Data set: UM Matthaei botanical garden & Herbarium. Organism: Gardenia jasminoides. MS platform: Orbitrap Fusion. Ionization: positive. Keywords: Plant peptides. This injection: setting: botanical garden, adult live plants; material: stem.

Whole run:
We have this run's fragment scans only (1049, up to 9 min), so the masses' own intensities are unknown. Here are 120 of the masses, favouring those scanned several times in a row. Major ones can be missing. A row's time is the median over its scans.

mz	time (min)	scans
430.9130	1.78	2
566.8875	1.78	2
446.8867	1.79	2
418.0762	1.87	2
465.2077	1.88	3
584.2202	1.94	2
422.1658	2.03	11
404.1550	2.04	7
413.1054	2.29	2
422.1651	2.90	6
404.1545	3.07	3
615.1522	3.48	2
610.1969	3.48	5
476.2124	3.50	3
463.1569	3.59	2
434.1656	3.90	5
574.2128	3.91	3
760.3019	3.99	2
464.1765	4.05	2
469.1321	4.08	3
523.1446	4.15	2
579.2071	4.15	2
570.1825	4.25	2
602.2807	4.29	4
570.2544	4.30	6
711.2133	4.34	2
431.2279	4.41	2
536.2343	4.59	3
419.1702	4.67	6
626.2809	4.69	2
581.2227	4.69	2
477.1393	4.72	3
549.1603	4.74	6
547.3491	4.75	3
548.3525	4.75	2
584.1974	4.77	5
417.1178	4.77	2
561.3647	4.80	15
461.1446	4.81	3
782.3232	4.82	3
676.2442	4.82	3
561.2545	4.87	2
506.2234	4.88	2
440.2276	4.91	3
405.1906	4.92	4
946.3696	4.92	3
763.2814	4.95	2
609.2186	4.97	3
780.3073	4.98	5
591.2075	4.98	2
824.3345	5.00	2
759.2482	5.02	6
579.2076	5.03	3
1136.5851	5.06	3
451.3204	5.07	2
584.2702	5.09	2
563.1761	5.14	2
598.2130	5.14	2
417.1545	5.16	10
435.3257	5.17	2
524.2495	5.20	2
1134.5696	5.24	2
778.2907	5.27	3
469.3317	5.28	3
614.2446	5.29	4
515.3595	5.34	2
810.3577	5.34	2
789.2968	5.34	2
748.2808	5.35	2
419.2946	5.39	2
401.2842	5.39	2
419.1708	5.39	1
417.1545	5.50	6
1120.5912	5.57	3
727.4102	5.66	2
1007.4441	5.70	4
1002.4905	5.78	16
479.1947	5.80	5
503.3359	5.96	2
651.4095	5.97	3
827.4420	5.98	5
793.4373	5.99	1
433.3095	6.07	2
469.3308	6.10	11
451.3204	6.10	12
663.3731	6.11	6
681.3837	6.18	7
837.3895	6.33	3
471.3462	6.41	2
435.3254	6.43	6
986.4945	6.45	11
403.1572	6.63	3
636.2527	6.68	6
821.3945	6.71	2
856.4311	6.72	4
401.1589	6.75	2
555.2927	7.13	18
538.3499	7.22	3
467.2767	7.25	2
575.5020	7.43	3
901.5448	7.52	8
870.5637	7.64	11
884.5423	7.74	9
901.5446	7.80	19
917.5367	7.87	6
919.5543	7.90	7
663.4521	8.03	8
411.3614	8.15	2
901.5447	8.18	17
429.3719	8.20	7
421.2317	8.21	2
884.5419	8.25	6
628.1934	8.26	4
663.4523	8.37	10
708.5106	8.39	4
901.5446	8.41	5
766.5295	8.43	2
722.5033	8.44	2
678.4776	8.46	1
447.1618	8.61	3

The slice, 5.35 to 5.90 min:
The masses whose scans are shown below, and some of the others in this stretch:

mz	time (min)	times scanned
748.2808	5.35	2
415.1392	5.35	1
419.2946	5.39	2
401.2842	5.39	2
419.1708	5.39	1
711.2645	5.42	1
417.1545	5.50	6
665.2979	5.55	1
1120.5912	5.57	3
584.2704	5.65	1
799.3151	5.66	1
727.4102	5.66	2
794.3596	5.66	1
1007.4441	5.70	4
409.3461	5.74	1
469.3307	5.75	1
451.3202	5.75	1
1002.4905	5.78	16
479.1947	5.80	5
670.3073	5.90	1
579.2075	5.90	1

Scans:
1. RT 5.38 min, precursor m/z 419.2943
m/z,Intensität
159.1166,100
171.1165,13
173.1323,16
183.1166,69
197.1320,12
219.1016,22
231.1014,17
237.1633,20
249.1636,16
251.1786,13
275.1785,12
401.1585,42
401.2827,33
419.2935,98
Best ion formula, uncertain: C29H39O2+. Estimated probability 0.76.
Fragment ions: 419.2935 precursor; 401.2827 C29H37O+ (H2O lost); 275.1785 C21H23+; 251.1786 C19H23+; 249.1636 C19H21+; 237.1633 C18H21+; 197.1320 C15H17+; 183.1166 C14H15+; 173.1323 C13H17+; 171.1165 C13H15+; 159.1166 C12H15+

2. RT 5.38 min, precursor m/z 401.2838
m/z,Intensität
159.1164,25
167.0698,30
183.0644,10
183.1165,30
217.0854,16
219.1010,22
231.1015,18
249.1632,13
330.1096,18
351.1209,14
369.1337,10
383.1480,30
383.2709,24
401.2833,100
Fragments with one fitting formula: 159.1164 C12H15+. No confident formula. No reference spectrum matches.

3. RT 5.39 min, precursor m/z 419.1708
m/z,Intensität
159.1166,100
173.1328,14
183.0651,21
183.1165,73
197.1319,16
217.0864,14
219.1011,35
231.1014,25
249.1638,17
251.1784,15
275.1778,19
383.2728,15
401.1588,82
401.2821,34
Best ion formula, uncertain: C22H27O8+. Estimated probability 0.82.
Fragment ions: 401.1588 C22H25O7+ (H2O lost); 251.1784 C19H23+; 249.1638 C19H21+; 231.1014 C14H15O3+; 219.1011 C13H15O3+; 217.0864 C13H13O3+; 197.1319 C15H17+; 183.1165 C14H15+; 183.0651 C9H11O4+; 173.1328 C13H17+; 159.1166 C12H15+

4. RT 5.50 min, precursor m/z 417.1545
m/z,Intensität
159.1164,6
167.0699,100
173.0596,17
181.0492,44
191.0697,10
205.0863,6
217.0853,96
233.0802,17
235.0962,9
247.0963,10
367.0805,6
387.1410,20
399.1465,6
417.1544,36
The ion is C22H25O8+. Estimated probability 0.95.
Fragment ions: 417.1544 precursor; 247.0963 C14H15O4+; 235.0962 C13H15O4+; 233.0802 C13H13O4+; 217.0853 C13H13O3+; 205.0863 C12H13O3+; 191.0697 C11H11O3+; 181.0492 C9H9O4+; 173.0596 C11H9O2+; 167.0699 C9H11O3+; 159.1164 C12H15+
Chance of each structure: 0.24 Ciwujiatone, COc1cc(C(=O)C2COC(c3cc(OC)c(O)c(OC)c3)C2CO)cc(OC)c1O as [M+H-H2O]+; 0.14 COc1cc(C2OCC3C(c4cc(OC)c5c(c4)OCO5)OCC23)cc(OC)c1O as [M+H]+; 0.07 COc1cc(C2OCC3C(c4cc(OC)c(O)c(OC)c4)OCC23)cc(C=O)c1O as [M+H]+; 0.55 none of these

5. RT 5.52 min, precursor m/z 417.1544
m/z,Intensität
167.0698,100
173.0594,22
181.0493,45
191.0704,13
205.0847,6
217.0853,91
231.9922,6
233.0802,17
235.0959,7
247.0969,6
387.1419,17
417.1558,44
The ion is C22H25O8+. Estimated probability 1.00.
Fragment ions: 417.1558 precursor; 387.1419 C21H23O7+ (CH2O lost); 247.0969 C14H15O4+; 235.0959 C13H15O4+; 233.0802 C13H13O4+; 217.0853 C13H13O3+; 205.0847 C12H13O3+; 191.0704 C11H11O3+; 181.0493 C9H9O4+; 173.0594 C11H9O2+; 167.0698 C9H11O3+

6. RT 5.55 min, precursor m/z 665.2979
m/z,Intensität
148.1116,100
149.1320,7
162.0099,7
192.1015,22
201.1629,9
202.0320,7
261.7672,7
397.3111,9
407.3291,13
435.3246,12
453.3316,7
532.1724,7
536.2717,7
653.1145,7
Best ion formula, uncertain: C25H49N2O18+. This ion alone may not settle the call. Estimated probability 0.53.
Fragment ions: 536.2717 C24H42NO12+; 201.1629 C15H21+; 192.1015 C11H14NO2+; 149.1320 C11H17+; 148.1116 C10H14N+

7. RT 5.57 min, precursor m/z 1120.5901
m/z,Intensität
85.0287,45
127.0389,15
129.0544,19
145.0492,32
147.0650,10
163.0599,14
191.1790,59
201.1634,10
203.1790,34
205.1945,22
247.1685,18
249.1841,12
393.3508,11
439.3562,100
C54H90NO23+; most likely C54H86O23 as [M+NH4]+. No structure assigned. Estimated probability 0.99. Likely class: Prenol lipids.
Fragment ions: 439.3562 C30H47O2+; 393.3508 C29H45+; 249.1841 C16H25O2+; 247.1685 C16H23O2+; 205.1945 C15H25+; 203.1790 C15H23+; 201.1634 C15H21+; 191.1790 C14H23+; 163.0599 C6H11O5+; 147.0650 C6H11O4+; 145.0492 C6H9O4+; 129.0544 C6H9O3+; 127.0389 C6H7O3+; 85.0287 C4H5O2+
Chance of each structure for C54H86O23 [M+NH4]+: 0.21 Cyaonoside A, CC1OC(OC2C(O)C(C(=O)O)OC(OC3CCC4(C)C(CCC5(C)C4CC=C4C6CC(C)(C)CCC6(C(=O)OC6OC(CO)C(O)C(O)C6O)CCC45C)C3(C)C)C2OC2OC(CO)C(O)C(O)C2O)C(O)C(O)C1O; 0.19 CC1OC(OC2C(OC3C(OC4CCC5(C)C(CCC6(C)C5CC=C5C7CC(C)(C)CCC7(C(=O)OC7OC(CO)C(O)C(O)C7O)CCC56C)C4(C)C)OC(C(=O)O)C(O)C3O)OC(CO)C(O)C2O)C(O)C(O)C1O; 0.09 CC1OC(OC2C(O)C(CO)OC(OC3C(OC4CCC5(C)C(CCC6(C)C5CC=C5C7CC(C)(C)CCC7(C(=O)OC7OC(CO)C(O)C(O)C7O)CCC56C)C4(C)C)OC(C(=O)O)C(O)C3O)C2O)C(O)C(O)C1O; 0.06 CC1OC(OC2C(CO)OC(OC(=O)C34CCC(C)(C)CC3C3=CCC5C6(C)CCC(OC7OC(C(=O)O)C(O)C(O)C7OC7OC(CO)C(O)C(O)C7O)C(C)(C)C6CCC5(C)C3(C)CC4)C(O)C2O)C(O)C(O)C1O; 0.45 none of these

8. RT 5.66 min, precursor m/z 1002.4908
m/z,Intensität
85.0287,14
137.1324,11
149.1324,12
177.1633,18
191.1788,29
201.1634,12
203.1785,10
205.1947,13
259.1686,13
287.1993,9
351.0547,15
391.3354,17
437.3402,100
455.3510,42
C48H76NO21+; most likely C48H72O21 as [M+NH4]+. No structure assigned. Estimated probability 0.97.
Fragment ions: 455.3510 C30H47O3+; 437.3402 C30H45O2+; 391.3354 C29H43+; 351.0547 C12H15O12+; 287.1993 C19H27O2+; 259.1686 C17H23O2+; 205.1947 C15H25+; 203.1785 C15H23+; 201.1634 C15H21+; 191.1788 C14H23+; 177.1633 C13H21+; 149.1324 C11H17+; 137.1324 C10H17+; 85.0287 C4H5O2+

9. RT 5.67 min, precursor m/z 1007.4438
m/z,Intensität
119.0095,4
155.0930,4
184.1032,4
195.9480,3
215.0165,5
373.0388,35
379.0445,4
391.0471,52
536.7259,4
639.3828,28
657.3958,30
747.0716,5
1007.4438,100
Appears at about the same time as scan 8, and together they fit one molecule, C48H72O21, as [M+NH4]+ there and [M+Na]+ here. So this ion is probably C48H72NaO21+.
Fragment ions: 1007.4438 precursor; 639.3828 C36H56NaO8+; 391.0471 C12H16NaO13+; 379.0445 C20H11O8+; 215.0165 C6H8NaO7+; 119.0095 C5H4NaO2+

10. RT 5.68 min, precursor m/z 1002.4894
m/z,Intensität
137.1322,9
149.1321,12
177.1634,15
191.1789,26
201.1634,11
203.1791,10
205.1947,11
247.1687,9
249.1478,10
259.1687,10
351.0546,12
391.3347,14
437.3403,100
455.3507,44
C48H76NO21+; most likely C48H72O21 as [M+NH4]+. No structure assigned. Estimated probability 0.97.
Fragment ions: 455.3507 C30H47O3+; 437.3403 C30H45O2+; 391.3347 C29H43+; 351.0546 C12H15O12+; 259.1687 C17H23O2+; 249.1478 C15H21O3+; 247.1687 C16H23O2+; 205.1947 C15H25+; 203.1791 C15H23+; 201.1634 C15H21+; 191.1789 C14H23+; 177.1634 C13H21+; 149.1321 C11H17+; 137.1322 C10H17+

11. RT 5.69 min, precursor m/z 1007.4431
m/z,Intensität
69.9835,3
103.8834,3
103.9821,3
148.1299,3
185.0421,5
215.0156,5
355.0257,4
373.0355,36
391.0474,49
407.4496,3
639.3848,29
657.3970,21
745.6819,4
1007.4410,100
Appears at about the same time as scan 8, and together they fit one molecule, C48H72O21, as [M+NH4]+ there and [M+Na]+ here. So this ion is probably C48H72NaO21+.
Fragment ions: 1007.4410 precursor; 391.0474 C12H16NaO13+; 355.0257 C12H12NaO11+; 215.0156 C6H8NaO7+; 185.0421 C6H10NaO5+

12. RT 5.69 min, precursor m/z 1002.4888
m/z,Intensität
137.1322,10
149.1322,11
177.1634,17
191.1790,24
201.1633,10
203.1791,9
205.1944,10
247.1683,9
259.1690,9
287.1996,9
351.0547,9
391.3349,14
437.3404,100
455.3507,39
C48H76NO21+; most likely C48H72O21 as [M+NH4]+. No structure assigned. Estimated probability 0.97.
Fragment ions: 455.3507 C30H47O3+; 437.3404 C30H45O2+; 391.3349 C29H43+; 351.0547 C12H15O12+; 287.1996 C19H27O2+; 259.1690 C17H23O2+; 247.1683 C16H23O2+; 205.1944 C15H25+; 203.1791 C15H23+; 201.1633 C15H21+; 191.1790 C14H23+; 177.1634 C13H21+; 149.1322 C11H17+; 137.1322 C10H17+

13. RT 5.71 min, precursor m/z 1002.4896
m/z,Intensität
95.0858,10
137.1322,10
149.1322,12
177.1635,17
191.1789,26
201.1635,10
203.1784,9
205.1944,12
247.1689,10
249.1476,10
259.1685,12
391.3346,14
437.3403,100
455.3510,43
C48H76NO21+; most likely C48H72O21 as [M+NH4]+. No structure assigned. Estimated probability 0.97.
Fragment ions: 455.3510 C30H47O3+; 437.3403 C30H45O2+; 391.3346 C29H43+; 259.1685 C17H23O2+; 249.1476 C15H21O3+; 247.1689 C16H23O2+; 205.1944 C15H25+; 203.1784 C15H23+; 201.1635 C15H21+; 191.1789 C14H23+; 177.1635 C13H21+; 149.1322 C11H17+; 137.1322 C10H17+; 95.0858 C7H11+

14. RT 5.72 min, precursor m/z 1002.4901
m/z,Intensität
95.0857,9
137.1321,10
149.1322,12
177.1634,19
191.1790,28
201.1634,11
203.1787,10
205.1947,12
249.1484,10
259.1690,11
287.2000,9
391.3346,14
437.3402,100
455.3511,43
C48H76NO21+; most likely C48H72O21 as [M+NH4]+. No structure assigned. Estimated probability 0.97.
Fragment ions: 455.3511 C30H47O3+; 437.3402 C30H45O2+; 391.3346 C29H43+; 287.2000 C19H27O2+; 259.1690 C17H23O2+; 249.1484 C15H21O3+; 205.1947 C15H25+; 203.1787 C15H23+; 201.1634 C15H21+; 191.1790 C14H23+; 177.1634 C13H21+; 149.1322 C11H17+; 137.1321 C10H17+; 95.0857 C7H11+

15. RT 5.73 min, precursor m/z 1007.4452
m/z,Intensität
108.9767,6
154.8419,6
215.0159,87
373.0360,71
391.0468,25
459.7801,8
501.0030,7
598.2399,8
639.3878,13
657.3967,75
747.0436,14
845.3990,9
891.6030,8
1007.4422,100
Appears at about the same time as scan 8, and the two masses fit one molecule, C48H72O21, as [M+NH4]+ there and [M+Na]+ here. So this ion is probably C48H72NaO21+.
Fragment ions: 1007.4422 precursor; 391.0468 C12H16NaO13+; 373.0360 C12H14NaO12+; 215.0159 C6H8NaO7+

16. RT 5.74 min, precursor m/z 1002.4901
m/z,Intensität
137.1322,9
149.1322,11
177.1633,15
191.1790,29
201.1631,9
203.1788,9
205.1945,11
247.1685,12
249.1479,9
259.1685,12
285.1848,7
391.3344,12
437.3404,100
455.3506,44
C48H76NO21+; most likely C48H72O21 as [M+NH4]+. No structure assigned. Estimated probability 0.97.
Fragment ions: 455.3506 C30H47O3+; 437.3404 C30H45O2+; 391.3344 C29H43+; 285.1848 C19H25O2+; 259.1685 C17H23O2+; 249.1479 C15H21O3+; 247.1685 C16H23O2+; 205.1945 C15H25+; 203.1788 C15H23+; 201.1631 C15H21+; 191.1790 C14H23+; 177.1633 C13H21+; 149.1322 C11H17+; 137.1322 C10H17+

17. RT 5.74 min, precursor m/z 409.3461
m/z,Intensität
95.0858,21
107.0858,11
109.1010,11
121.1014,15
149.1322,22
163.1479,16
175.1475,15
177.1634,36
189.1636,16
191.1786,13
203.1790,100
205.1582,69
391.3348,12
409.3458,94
The ion is C29H45O+. Estimated probability 0.99.
Fragment ions: 409.3458 precursor; 391.3348 C29H43+ (H2O lost); 205.1582 C14H21O+; 203.1790 C15H23+; 191.1786 C14H23+; 189.1636 C14H21+; 177.1634 C13H21+; 175.1475 C13H19+; 163.1479 C12H19+; 149.1322 C11H17+; 121.1014 C9H13+; 109.1010 C8H13+; 107.0858 C8H11+; 95.0858 C7H11+

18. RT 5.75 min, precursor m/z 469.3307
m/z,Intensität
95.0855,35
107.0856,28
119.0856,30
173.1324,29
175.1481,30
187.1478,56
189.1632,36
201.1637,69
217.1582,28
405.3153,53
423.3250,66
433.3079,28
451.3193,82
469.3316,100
Level 3: related to the [M+H-H2O]+ ion of Asiatic Acid, CC1CCC2(C(=O)O)CCC3(C)C(=CCC4C5(C)CC(O)C(O)C(C)(CO)C5CCC43C)C2C1C, with -H2 (-2.0157 Da). Ion formula C30H45O4+. Treat the relationship as a lead only.
Fragment ions: 469.3316 precursor; 451.3193 C30H43O3+ (H2O lost); 433.3079 C30H41O2+ (2 H2O lost); 423.3250 C29H43O2+ (CH2O2 lost); 405.3153 C29H41O+ (CH2O2 + H2O lost); 217.1582 C15H21O+; 201.1637 C15H21+; 189.1632 C14H21+; 187.1478 C14H19+; 175.1481 C13H19+; 173.1324 C13H17+; 119.0856 C9H11+; 107.0856 C8H11+; 95.0855 C7H11+

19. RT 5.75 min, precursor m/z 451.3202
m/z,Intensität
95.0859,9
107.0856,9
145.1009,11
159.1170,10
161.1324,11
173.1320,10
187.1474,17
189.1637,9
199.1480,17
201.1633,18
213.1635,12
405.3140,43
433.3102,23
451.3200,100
The ion is C30H43O3+. Estimated probability 1.00.
Fragment ions: 451.3200 precursor; 433.3102 C30H41O2+ (H2O lost); 405.3140 C29H41O+ (CH2O2 lost); 213.1635 C16H21+; 201.1633 C15H21+; 199.1480 C15H19+; 189.1637 C14H21+; 187.1474 C14H19+; 173.1320 C13H17+; 161.1324 C12H17+; 159.1170 C12H15+; 145.1009 C11H13+; 107.0856 C8H11+; 95.0859 C7H11+

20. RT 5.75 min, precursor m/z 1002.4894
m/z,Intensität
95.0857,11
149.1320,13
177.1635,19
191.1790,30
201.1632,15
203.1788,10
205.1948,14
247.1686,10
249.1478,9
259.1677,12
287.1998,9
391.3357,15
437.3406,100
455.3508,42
C48H76NO21+; most likely C48H72O21 as [M+NH4]+. No structure assigned. Estimated probability 0.97.
Fragment ions: 455.3508 C30H47O3+; 437.3406 C30H45O2+; 391.3357 C29H43+; 287.1998 C19H27O2+; 259.1677 C17H23O2+; 249.1478 C15H21O3+; 247.1686 C16H23O2+; 205.1948 C15H25+; 203.1788 C15H23+; 201.1632 C15H21+; 191.1790 C14H23+; 177.1635 C13H21+; 149.1320 C11H17+; 95.0857 C7H11+

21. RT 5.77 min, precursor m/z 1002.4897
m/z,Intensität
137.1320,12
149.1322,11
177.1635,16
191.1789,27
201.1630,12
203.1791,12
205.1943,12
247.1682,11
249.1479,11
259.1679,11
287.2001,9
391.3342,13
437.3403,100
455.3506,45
C48H76NO21+; most likely C48H72O21 as [M+NH4]+. No structure assigned. Estimated probability 0.97.
Fragment ions: 455.3506 C30H47O3+; 437.3403 C30H45O2+; 391.3342 C29H43+; 287.2001 C19H27O2+; 259.1679 C17H23O2+; 249.1479 C15H21O3+; 247.1682 C16H23O2+; 205.1943 C15H25+; 203.1791 C15H23+; 201.1630 C15H21+; 191.1789 C14H23+; 177.1635 C13H21+; 149.1322 C11H17+; 137.1320 C10H17+

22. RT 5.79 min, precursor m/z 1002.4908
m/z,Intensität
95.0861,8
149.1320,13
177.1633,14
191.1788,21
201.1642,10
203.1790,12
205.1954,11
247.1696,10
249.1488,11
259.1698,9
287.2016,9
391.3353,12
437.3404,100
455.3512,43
C48H76NO21+; most likely C48H72O21 as [M+NH4]+. No structure assigned. Estimated probability 0.97.
Fragment ions: 455.3512 C30H47O3+; 437.3404 C30H45O2+; 391.3353 C29H43+; 287.2016 C19H27O2+; 259.1698 C17H23O2+; 249.1488 C15H21O3+; 247.1696 C16H23O2+; 205.1954 C15H25+; 203.1790 C15H23+; 201.1642 C15H21+; 191.1788 C14H23+; 177.1633 C13H21+; 149.1320 C11H17+; 95.0861 C7H11+

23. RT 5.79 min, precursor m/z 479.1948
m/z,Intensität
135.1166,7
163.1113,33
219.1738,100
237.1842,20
Fragments with one fitting formula: 135.1166 C10H15+. Tentative formulas, best first: C21H35O10S+ 0.27. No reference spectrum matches.

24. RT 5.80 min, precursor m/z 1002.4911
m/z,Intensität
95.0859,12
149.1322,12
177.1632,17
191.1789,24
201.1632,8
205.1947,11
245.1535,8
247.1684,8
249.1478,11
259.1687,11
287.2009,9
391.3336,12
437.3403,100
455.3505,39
C48H76NO21+; most likely C48H72O21 as [M+NH4]+. No structure assigned. Estimated probability 0.96.
Fragment ions: 455.3505 C30H47O3+; 437.3403 C30H45O2+; 391.3336 C29H43+; 287.2009 C19H27O2+; 259.1687 C17H23O2+; 249.1478 C15H21O3+; 247.1684 C16H23O2+; 245.1535 C16H21O2+; 205.1947 C15H25+; 201.1632 C15H21+; 191.1789 C14H23+; 177.1632 C13H21+; 149.1322 C11H17+; 95.0859 C7H11+

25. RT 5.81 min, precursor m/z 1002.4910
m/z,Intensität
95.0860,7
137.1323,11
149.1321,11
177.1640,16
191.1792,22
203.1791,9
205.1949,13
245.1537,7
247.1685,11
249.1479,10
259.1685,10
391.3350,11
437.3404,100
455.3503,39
C48H76NO21+; most likely C48H72O21 as [M+NH4]+. No structure assigned. Estimated probability 0.97.
Fragment ions: 455.3503 C30H47O3+; 437.3404 C30H45O2+; 391.3350 C29H43+; 259.1685 C17H23O2+; 249.1479 C15H21O3+; 247.1685 C16H23O2+; 245.1537 C16H21O2+; 205.1949 C15H25+; 203.1791 C15H23+; 191.1792 C14H23+; 177.1640 C13H21+; 149.1321 C11H17+; 137.1323 C10H17+; 95.0860 C7H11+

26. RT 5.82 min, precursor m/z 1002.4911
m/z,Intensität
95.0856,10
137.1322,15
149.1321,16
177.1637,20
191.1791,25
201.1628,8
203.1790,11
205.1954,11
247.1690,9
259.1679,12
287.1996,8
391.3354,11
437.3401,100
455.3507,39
C48H76NO21+; most likely C48H72O21 as [M+NH4]+. No structure assigned. Estimated probability 0.96.
Fragment ions: 455.3507 C30H47O3+; 437.3401 C30H45O2+; 391.3354 C29H43+; 287.1996 C19H27O2+; 259.1679 C17H23O2+; 247.1690 C16H23O2+; 205.1954 C15H25+; 203.1790 C15H23+; 201.1628 C15H21+; 191.1791 C14H23+; 177.1637 C13H21+; 149.1321 C11H17+; 137.1322 C10H17+; 95.0856 C7H11+

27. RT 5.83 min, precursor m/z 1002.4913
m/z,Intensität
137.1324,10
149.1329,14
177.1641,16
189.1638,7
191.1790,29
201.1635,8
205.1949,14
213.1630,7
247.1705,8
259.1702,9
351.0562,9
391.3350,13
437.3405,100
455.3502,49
C48H76NO21+; most likely C48H72O21 as [M+NH4]+. No structure assigned. Estimated probability 0.95.
Fragment ions: 455.3502 C30H47O3+; 437.3405 C30H45O2+; 391.3350 C29H43+; 351.0562 C12H15O12+; 259.1702 C17H23O2+; 213.1630 C16H21+; 205.1949 C15H25+; 201.1635 C15H21+; 191.1790 C14H23+; 189.1638 C14H21+; 177.1641 C13H21+; 149.1329 C11H17+; 137.1324 C10H17+

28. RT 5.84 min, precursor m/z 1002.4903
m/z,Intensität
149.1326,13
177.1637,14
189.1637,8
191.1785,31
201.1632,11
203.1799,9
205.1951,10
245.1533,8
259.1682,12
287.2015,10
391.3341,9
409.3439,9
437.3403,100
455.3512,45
C48H76NO21+; most likely C48H72O21 as [M+NH4]+. No structure assigned. Estimated probability 0.96.
Fragment ions: 455.3512 C30H47O3+; 437.3403 C30H45O2+; 409.3439 C29H45O+; 391.3341 C29H43+; 287.2015 C19H27O2+; 259.1682 C17H23O2+; 245.1533 C16H21O2+; 205.1951 C15H25+; 203.1799 C15H23+; 201.1632 C15H21+; 191.1785 C14H23+; 189.1637 C14H21+; 177.1637 C13H21+; 149.1326 C11H17+

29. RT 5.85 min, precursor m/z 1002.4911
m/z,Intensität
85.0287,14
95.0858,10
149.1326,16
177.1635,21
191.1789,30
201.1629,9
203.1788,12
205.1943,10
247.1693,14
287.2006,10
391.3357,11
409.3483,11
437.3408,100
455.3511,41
C48H76NO21+; most likely C48H72O21 as [M+NH4]+. No structure assigned. Estimated probability 0.94.
Fragment ions: 455.3511 C30H47O3+; 437.3408 C30H45O2+; 391.3357 C29H43+; 287.2006 C19H27O2+; 247.1693 C16H23O2+; 205.1943 C15H25+; 203.1788 C15H23+; 201.1629 C15H21+; 191.1789 C14H23+; 177.1635 C13H21+; 149.1326 C11H17+; 95.0858 C7H11+; 85.0287 C4H5O2+

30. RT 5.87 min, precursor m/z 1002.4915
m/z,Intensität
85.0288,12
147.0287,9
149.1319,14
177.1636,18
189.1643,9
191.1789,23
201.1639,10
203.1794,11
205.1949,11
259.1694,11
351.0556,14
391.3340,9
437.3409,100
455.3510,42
C48H76NO21+; most likely C48H72O21 as [M+NH4]+. No structure assigned. Estimated probability 0.93.
Fragment ions: 455.3510 C30H47O3+; 437.3409 C30H45O2+; 391.3340 C29H43+; 351.0556 C12H15O12+; 259.1694 C17H23O2+; 205.1949 C15H25+; 203.1794 C15H23+; 201.1639 C15H21+; 191.1789 C14H23+; 189.1643 C14H21+; 177.1636 C13H21+; 149.1319 C11H17+; 147.0287 C5H7O5+; 85.0288 C4H5O2+

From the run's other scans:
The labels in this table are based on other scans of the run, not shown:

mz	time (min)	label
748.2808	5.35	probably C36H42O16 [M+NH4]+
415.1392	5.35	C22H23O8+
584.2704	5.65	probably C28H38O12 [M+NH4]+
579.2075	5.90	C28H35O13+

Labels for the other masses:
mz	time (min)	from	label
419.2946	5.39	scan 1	tentatively C29H39O2+
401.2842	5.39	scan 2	unassigned
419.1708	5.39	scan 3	tentatively C22H27O8+
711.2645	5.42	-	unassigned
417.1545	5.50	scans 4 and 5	C22H25O8+
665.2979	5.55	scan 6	tentatively C25H49N2O18+
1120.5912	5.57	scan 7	probably C54H86O23 [M+NH4]+
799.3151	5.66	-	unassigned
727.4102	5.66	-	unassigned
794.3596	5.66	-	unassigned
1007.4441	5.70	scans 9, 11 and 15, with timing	probably [M+Na]+ of the molecule that gives 1002.4905 (C48H72O21)
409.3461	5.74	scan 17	C29H45O+
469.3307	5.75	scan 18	C30H45O4+
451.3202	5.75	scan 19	C30H43O3+
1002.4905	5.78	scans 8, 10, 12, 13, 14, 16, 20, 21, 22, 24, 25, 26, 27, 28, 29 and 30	probably C48H72O21 [M+NH4]+
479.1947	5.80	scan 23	unassigned
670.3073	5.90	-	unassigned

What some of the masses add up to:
- At 5.78 min, 2 masses probably come from one molecule, C48H72O21: 1002.4905 [M+NH4]+ and 1007.4441 [M+Na]+.